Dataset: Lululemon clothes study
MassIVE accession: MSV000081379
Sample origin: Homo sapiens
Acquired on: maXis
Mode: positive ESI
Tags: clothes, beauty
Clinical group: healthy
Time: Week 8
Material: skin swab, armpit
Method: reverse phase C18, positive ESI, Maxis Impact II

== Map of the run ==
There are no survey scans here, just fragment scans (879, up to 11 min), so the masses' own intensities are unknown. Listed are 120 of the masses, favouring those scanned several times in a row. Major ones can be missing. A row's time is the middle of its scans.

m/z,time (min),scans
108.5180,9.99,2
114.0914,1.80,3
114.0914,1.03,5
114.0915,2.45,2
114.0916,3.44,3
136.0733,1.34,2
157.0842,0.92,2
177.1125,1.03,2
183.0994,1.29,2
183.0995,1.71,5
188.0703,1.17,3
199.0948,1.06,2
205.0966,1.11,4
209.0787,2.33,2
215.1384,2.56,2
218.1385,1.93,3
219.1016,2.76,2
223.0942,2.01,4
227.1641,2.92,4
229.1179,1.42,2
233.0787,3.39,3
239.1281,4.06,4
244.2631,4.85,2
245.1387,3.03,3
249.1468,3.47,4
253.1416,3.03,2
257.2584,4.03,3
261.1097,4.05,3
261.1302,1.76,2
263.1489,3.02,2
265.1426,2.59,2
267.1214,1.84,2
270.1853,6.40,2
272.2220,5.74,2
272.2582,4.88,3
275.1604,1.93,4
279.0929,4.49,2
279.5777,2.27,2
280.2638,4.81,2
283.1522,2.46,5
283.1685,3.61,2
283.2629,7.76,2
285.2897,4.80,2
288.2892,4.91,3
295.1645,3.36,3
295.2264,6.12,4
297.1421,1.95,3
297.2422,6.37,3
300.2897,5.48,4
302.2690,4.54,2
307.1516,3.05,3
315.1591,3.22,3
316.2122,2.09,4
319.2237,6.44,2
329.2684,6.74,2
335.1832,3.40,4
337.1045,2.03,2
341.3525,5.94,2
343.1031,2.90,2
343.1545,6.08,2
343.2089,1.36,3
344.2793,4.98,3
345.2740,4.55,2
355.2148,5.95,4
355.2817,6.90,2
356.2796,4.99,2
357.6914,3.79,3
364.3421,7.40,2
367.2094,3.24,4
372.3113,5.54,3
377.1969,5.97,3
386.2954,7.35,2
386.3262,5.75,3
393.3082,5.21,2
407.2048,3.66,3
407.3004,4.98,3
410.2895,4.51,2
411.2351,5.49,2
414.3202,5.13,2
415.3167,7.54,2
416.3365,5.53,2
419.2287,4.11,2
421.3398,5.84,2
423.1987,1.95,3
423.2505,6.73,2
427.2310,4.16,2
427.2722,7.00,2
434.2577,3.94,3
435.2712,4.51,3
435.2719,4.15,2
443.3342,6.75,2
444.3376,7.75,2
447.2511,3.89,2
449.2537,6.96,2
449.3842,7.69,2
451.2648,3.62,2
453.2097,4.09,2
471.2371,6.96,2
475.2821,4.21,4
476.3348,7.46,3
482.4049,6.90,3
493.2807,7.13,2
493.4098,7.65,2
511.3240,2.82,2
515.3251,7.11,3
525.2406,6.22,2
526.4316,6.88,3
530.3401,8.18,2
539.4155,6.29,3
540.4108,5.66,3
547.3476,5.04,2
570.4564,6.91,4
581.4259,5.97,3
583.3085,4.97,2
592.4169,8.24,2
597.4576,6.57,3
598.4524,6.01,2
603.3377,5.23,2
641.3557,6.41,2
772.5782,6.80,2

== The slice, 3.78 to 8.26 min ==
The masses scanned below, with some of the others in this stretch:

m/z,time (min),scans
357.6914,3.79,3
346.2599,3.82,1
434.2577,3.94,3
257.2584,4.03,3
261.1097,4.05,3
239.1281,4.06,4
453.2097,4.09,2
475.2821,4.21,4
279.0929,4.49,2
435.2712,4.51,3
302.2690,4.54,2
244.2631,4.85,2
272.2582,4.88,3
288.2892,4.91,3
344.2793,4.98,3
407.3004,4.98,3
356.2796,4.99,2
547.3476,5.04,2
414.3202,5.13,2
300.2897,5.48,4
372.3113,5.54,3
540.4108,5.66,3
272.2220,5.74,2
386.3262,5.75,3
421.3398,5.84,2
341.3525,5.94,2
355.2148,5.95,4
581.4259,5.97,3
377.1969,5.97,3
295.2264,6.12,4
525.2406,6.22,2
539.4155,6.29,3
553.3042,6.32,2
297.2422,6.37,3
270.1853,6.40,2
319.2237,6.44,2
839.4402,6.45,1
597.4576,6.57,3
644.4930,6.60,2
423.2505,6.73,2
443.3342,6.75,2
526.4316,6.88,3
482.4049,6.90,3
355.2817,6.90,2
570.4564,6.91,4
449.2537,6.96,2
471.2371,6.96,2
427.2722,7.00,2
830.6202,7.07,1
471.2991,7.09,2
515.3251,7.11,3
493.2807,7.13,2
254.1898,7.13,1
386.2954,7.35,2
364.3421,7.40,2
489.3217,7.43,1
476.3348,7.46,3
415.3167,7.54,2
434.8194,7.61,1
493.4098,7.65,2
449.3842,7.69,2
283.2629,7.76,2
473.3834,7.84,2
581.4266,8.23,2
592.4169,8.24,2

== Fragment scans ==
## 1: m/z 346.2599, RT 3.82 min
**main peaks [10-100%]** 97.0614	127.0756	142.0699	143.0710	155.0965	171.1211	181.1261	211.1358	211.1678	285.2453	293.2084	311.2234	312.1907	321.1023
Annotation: Ion formula probably C18H36NO5+. A better scan would help confirm this. Some main peaks are unassigned, so the spectrum may be mixed.

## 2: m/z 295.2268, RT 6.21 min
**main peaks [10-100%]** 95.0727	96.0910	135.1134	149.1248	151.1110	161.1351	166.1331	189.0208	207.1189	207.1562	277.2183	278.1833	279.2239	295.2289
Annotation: Ion formula probably C18H31O3+. Some main peaks are unassigned, so the spectrum may be mixed.

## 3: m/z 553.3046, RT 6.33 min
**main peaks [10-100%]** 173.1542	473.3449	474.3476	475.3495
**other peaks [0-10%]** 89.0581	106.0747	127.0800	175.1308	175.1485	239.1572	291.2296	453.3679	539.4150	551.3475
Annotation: Ion formula probably C24H50NaO10S+. A better scan would help confirm this.
Peaks: 89.0581 = C4H9O2+; 173.1542 = C10H21O2+; 175.1485 = C13H19+; 473.3449 = C24H50NaO7+ (loss of SO3)
Structure candidates for C24H50O10S [M+Na]+, most likely first: 0.29 CCCCCCCCCCCCOCCOCCOCCOCCOCCOCCOS(=O)(=O)O; 0.71 not listed

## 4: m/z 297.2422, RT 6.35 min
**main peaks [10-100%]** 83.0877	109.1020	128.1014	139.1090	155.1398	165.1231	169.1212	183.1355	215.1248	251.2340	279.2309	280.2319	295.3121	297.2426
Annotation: Ion formula probably C18H33O3+. Some main peaks are unassigned, so the spectrum may be mixed.

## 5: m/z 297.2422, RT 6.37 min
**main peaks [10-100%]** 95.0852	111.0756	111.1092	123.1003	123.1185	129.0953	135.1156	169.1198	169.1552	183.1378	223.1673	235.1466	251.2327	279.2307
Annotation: The ion is C18H33O3+.

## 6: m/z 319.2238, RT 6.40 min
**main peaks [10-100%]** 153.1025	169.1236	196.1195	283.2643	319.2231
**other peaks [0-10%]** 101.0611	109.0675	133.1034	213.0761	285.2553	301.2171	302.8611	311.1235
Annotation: Ion formula probably C18H32NaO3+. Another ion of the same compound would help confirm this.

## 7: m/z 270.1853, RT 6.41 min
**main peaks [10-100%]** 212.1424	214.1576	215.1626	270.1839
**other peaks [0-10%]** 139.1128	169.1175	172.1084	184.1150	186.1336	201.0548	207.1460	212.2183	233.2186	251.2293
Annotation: Likely formula C18H23NO ([M+H]+, ion C18H24NO+). A better scan would help confirm this.
Peaks: 139.1128 = C9H15O+; 212.1424 = C15H18N+ (loss of C3H6O); 214.1576 = C15H20N+ (loss of C3H4O); 270.1839 = precursor
Structure candidates, most likely first: 0.15 Allylprodine, C=CCC1CN(C)CCC1(OC(=O)CC)c1ccccc1 as [M+H-H2O]+; 0.06 CC(=O)CC(C)c1cncc(C2C(C)=CC=CC2C)c1 as [M+H]+; 0.04 CC(C)(C)c1ccc(C=C2C(=O)C3CCN2CC3)cc1 as [M+H]+; 0.75 not listed

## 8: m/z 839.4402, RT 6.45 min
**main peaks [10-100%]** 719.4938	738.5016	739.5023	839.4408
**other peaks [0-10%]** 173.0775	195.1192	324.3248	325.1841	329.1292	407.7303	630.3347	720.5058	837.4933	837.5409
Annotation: Not annotated.

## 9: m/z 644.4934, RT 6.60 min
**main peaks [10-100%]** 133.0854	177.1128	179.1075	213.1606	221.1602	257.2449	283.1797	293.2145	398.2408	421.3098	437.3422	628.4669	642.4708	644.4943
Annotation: Ion formula probably C32H70NO11+. A better scan would help confirm this.

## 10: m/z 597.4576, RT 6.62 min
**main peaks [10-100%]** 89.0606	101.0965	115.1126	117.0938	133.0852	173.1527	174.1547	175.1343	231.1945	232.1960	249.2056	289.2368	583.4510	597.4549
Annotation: Ion formula probably C31H65O10+.
Peaks: 89.0606 = C4H9O2+; 101.0965 = C6H13O+; 115.1126 = C7H15O+; 133.0852 = C6H13O3+; 173.1527 = C10H21O2+; 175.1343 = C9H19O3+; 231.1945 = C13H27O3+; 249.2056 = C13H29O4+; 289.2368 = C16H33O4+; 597.4549 = precursor
Structure candidates for C31H64O10 [M+H]+, most likely first: 0.20 CCCCOCC(C)OCC(C)OCC(C)OCC(C)OCC(C)OCC(C)OCC(C)OCC(C)OCC(C)O; 0.18 CCCCOC(C)COC(C)COC(C)COC(C)COC(C)COC(C)COC(C)COC(C)COC(C)CO; 0.04 COCCOCC(C)OCC(C)OCC(C)OCC(C)OCC(C)OCC(C)OCC(C)OCC(C)OCC(C)C; 0.58 not listed

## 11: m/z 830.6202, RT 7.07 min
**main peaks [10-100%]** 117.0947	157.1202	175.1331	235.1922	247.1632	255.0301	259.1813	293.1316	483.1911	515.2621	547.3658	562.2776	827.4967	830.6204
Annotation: Ion formula probably C42H88NO14+. The call may need more than this one scan.

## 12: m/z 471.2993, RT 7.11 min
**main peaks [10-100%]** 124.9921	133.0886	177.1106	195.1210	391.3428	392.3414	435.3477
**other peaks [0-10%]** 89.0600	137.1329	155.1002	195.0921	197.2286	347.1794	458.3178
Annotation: Tentatively CCCCCCCCCCCCCCOCCOCCOCCOCCOS(=O)(=O)O or a related isomer (C22H46O8S, [M+H]+). Likely class: Organic sulfuric acids and derivatives. A better scan would help confirm this.
Peaks: 89.0600 = C4H9O2+; 124.9921 = C2H5O4S+; 137.1329 = C10H17+; 177.1106 = C8H17O4+; 197.2286 = C14H29+; 391.3428 = C22H47O5+ (loss of SO3)

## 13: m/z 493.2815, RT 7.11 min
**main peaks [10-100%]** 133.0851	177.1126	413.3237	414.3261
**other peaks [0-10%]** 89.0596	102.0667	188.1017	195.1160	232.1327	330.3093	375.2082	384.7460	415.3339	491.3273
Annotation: Appears at about the same time as scan 12, and together they fit one molecule, C22H46O8S, as [M+H]+ there and [M+Na]+ here. Tentatively CCCCCCCCCCCCCCOCCOCCOCCOCCOS(=O)(=O)O or a related isomer (C22H46O8S, [M+Na]+). Likely class: Organic sulfuric acids and derivatives. Another ion of the same compound would help confirm this.
Peaks: 89.0596 = C4H9O2+; 133.0851 = C6H13O3+; 177.1126 = C8H17O4+; 413.3237 = C22H46NaO5+ (loss of SO3)

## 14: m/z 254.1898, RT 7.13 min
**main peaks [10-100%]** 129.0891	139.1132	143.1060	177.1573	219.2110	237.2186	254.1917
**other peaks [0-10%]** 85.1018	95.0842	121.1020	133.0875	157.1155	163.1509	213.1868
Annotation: By mass alone: 121.1020 C9H13+, 85.1018 C6H13+.

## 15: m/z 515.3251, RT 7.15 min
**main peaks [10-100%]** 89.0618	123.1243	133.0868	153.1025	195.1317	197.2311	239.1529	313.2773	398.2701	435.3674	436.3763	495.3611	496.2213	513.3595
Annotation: Ion formula probably C24H51O9S+. A better scan would help confirm this.

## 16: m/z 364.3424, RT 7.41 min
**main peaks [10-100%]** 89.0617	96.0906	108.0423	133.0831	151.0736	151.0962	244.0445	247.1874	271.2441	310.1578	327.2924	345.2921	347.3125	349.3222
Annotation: Ion formula probably C20H46NO4+. Another ion of the same compound would help confirm this. Some main peaks are unassigned, so the spectrum may be mixed.

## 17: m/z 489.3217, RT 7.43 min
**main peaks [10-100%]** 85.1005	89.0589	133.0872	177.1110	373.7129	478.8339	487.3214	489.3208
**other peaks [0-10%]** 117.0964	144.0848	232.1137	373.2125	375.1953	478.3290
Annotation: By mass alone: 89.0589 C4H9O2+, 85.1005 C6H13+. Commonly read as 89.0589 (polyethylene glycol unit), though other structures fit.

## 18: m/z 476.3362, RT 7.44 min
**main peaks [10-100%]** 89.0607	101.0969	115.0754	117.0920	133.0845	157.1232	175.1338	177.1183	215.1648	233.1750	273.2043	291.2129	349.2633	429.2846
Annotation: Ion formula probably C28H46NO5+. The call may need more than this one scan.
Peaks: 101.0969 = C6H13O+; 115.0754 = C6H11O2+; 117.0920 = C6H13O2+; 157.1232 = C9H17O2+; 175.1338 = C9H19O3+; 215.1648 = C12H23O3+; 233.1750 = C12H25O4+; 273.2043 = C15H29O4+

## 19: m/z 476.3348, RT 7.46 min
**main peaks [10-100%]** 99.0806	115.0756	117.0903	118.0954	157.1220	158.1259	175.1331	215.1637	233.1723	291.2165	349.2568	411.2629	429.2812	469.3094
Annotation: No annotation.

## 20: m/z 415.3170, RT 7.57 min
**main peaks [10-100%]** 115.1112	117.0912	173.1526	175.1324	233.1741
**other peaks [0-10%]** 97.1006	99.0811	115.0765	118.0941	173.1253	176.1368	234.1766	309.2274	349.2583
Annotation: Formula candidates: C22H43N2O5+ 0.26.

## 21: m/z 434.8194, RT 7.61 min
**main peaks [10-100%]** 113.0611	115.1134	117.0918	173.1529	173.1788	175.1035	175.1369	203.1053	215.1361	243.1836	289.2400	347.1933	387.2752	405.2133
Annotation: By mass alone: 115.1134 C7H15O+.

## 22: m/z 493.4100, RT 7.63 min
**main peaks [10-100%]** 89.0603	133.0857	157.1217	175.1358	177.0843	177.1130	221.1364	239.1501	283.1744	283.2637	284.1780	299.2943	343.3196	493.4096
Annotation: Ion formula probably C27H57O7+.
Peaks: 157.1217 = C9H17O2+; 239.1501 = C10H23O6+; 283.1744 = C12H27O7+; 299.2943 = C19H39O2+; 343.3196 = C21H43O3+; 493.4096 = precursor
Structure candidates for C27H56O7 [M+H]+, most likely first: 0.20 CCCCCCCCCCCCCCCOCCOCCOCCOCCOCCOCCO; 0.04 CC(C)CCCC(C)CCCC(C)CCOCCOCCOCCOCCOCCOCCO; 0.76 not listed

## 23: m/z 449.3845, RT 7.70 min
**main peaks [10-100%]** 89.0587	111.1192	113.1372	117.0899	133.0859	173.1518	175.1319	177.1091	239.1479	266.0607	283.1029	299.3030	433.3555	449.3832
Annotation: Likely formula C25H52O6 ([M+H]+, ion C25H53O6+).

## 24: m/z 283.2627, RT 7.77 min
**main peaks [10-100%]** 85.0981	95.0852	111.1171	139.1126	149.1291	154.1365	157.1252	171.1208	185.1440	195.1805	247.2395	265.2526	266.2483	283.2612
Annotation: The ion is C18H35O2+. Some main peaks are unassigned, so the spectrum may be mixed.

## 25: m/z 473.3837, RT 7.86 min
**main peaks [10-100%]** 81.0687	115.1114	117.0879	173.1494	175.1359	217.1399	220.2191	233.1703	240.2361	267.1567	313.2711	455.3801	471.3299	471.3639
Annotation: The ion is C27H53O6+. A better scan would help confirm this. Some main peaks are unassigned, so the spectrum may be mixed.

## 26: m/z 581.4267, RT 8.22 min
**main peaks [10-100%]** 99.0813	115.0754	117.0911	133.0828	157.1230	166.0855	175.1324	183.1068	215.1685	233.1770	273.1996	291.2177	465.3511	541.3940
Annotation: Likely formula C30H60O10 ([M+H]+, ion C30H61O10+). A better scan would help confirm this.
Peaks: 99.0813 = C6H11O+; 115.0754 = C6H11O2+; 117.0911 = C6H13O2+; 157.1230 = C9H17O2+; 175.1324 = C9H19O3+; 233.1770 = C12H25O4+; 291.2177 = C15H31O5+; 541.3940 = C27H57O10+ (loss of C3H4)
Structure candidates, most likely first: 0.07 PPG (10), CC(O)COC(C)COC(C)COC(C)COC(C)COC(C)COC(C)COC(C)COC(C)COC(C)CO as [M+H-H2O]+; 0.03 1,5,9,13,17,21,25,29,33,37-decaoxacyclotetracontane, C1COCCCOCCCOCCCOCCCOCCCOCCCOCCCOCCCOCCCOC1 as [M+H]+; 0.90 not listed

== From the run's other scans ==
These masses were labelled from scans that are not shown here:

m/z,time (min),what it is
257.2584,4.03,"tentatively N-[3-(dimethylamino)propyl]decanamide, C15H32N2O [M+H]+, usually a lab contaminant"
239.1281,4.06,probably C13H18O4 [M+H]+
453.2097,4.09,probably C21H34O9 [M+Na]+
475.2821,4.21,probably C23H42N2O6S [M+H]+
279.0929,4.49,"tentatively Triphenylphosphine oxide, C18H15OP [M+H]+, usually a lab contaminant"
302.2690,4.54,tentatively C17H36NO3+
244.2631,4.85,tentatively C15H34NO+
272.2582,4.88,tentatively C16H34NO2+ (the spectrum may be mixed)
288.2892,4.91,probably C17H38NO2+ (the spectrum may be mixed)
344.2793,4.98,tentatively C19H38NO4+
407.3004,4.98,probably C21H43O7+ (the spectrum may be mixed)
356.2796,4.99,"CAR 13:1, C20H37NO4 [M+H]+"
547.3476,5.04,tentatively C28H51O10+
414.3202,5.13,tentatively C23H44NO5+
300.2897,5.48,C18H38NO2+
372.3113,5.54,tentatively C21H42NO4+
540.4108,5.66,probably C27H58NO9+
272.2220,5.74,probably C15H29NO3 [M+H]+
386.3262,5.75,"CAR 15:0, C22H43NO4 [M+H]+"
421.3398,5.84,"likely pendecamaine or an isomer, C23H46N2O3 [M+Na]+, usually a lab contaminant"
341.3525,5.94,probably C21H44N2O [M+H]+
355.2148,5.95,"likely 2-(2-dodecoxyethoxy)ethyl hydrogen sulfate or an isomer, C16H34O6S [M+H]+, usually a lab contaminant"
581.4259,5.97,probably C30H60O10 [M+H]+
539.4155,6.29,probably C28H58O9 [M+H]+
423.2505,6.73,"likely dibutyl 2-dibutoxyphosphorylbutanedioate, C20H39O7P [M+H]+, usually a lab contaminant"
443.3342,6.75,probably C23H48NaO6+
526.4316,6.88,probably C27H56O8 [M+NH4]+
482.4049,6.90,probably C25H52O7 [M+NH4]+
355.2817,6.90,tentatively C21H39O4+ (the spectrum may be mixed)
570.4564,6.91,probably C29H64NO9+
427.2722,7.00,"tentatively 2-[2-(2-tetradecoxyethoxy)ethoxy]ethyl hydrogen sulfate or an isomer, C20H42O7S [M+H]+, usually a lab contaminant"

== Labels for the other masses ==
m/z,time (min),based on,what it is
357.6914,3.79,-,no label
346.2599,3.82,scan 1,tentatively C18H36NO5+ (the spectrum may be mixed)
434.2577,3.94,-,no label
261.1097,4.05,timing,probably [M+Na]+ of the molecule that gives 239.1281 (C13H18O4)
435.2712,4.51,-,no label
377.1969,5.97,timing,"probably [M+Na]+ of the molecule that gives 355.2148 (likely 2-(2-dodecoxyethoxy)ethyl hydrogen sulfate or an isomer), usually a lab contaminant"
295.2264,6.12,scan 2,tentatively C18H31O3+ (the spectrum may be mixed)
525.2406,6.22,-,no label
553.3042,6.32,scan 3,tentatively C24H50NaO10S+
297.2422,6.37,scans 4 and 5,tentatively C18H33O3+ (the spectrum may be mixed)
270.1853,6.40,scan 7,probably C18H23NO [M+H]+
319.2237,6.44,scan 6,tentatively C18H32NaO3+
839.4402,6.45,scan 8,no label
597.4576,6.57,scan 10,tentatively C31H65O10+
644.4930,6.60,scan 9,tentatively C32H70NO11+
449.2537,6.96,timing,"probably [M+Na]+ of the molecule that gives 427.2722 (C20H42O7S), usually a lab contaminant"
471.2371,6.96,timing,"probably [M+2Na-H]+ of the molecule that gives 427.2722 (C20H42O7S), usually a lab contaminant"
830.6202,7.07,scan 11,tentatively C42H88NO14+
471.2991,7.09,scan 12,"tentatively CCCCCCCCCCCCCCOCCOCCOCCOCCOS(=O)(=O)O or an isomer, C22H46O8S [M+H]+, usually a lab contaminant"
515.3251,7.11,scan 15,tentatively C24H51O9S+
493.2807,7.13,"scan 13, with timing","probably [M+Na]+ of the molecule that gives 471.2991 (tentatively CCCCCCCCCCCCCCOCCOCCOCCOCCOS(=O)(=O)O or an isomer), usually a lab contaminant"
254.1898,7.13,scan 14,no label
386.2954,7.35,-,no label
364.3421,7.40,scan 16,tentatively C20H46NO4+ (the spectrum may be mixed)
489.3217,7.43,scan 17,no label
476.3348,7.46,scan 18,tentatively C28H46NO5+
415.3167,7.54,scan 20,no label
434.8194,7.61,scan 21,no label
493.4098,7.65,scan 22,tentatively C27H57O7+
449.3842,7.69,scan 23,probably C25H52O6 [M+H]+
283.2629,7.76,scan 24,probably C18H35O2+ (the spectrum may be mixed)
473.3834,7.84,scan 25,probably C27H53O6+ (the spectrum may be mixed)
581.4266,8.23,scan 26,probably C30H60O10 [M+H]+
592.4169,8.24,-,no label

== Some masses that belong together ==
- At 4.06 min, 2 masses probably come from one molecule, C13H18O4: 239.1281 [M+H]+ and 261.1097 [M+Na]+.
- At 5.95 min, 2 masses probably come from one molecule, likely 2-(2-dodecoxyethoxy)ethyl hydrogen sulfate or an isomer (C16H34O6S), usually a lab contaminant: 355.2148 [M+H]+ and 377.1969 [M+Na]+.
- At 7.00 min, 3 masses probably come from one molecule, tentatively 2-[2-(2-tetradecoxyethoxy)ethoxy]ethyl hydrogen sulfate or an isomer (C20H42O7S), usually a lab contaminant: 427.2722 [M+H]+, 449.2537 [M+Na]+ and 471.2371 [M+2Na-H]+.
- At 7.09 min, 2 masses probably come from one molecule, tentatively CCCCCCCCCCCCCCOCCOCCOCCOCCOS(=O)(=O)O or an isomer (C22H46O8S), usually a lab contaminant: 471.2991 [M+H]+ and 493.2807 [M+Na]+.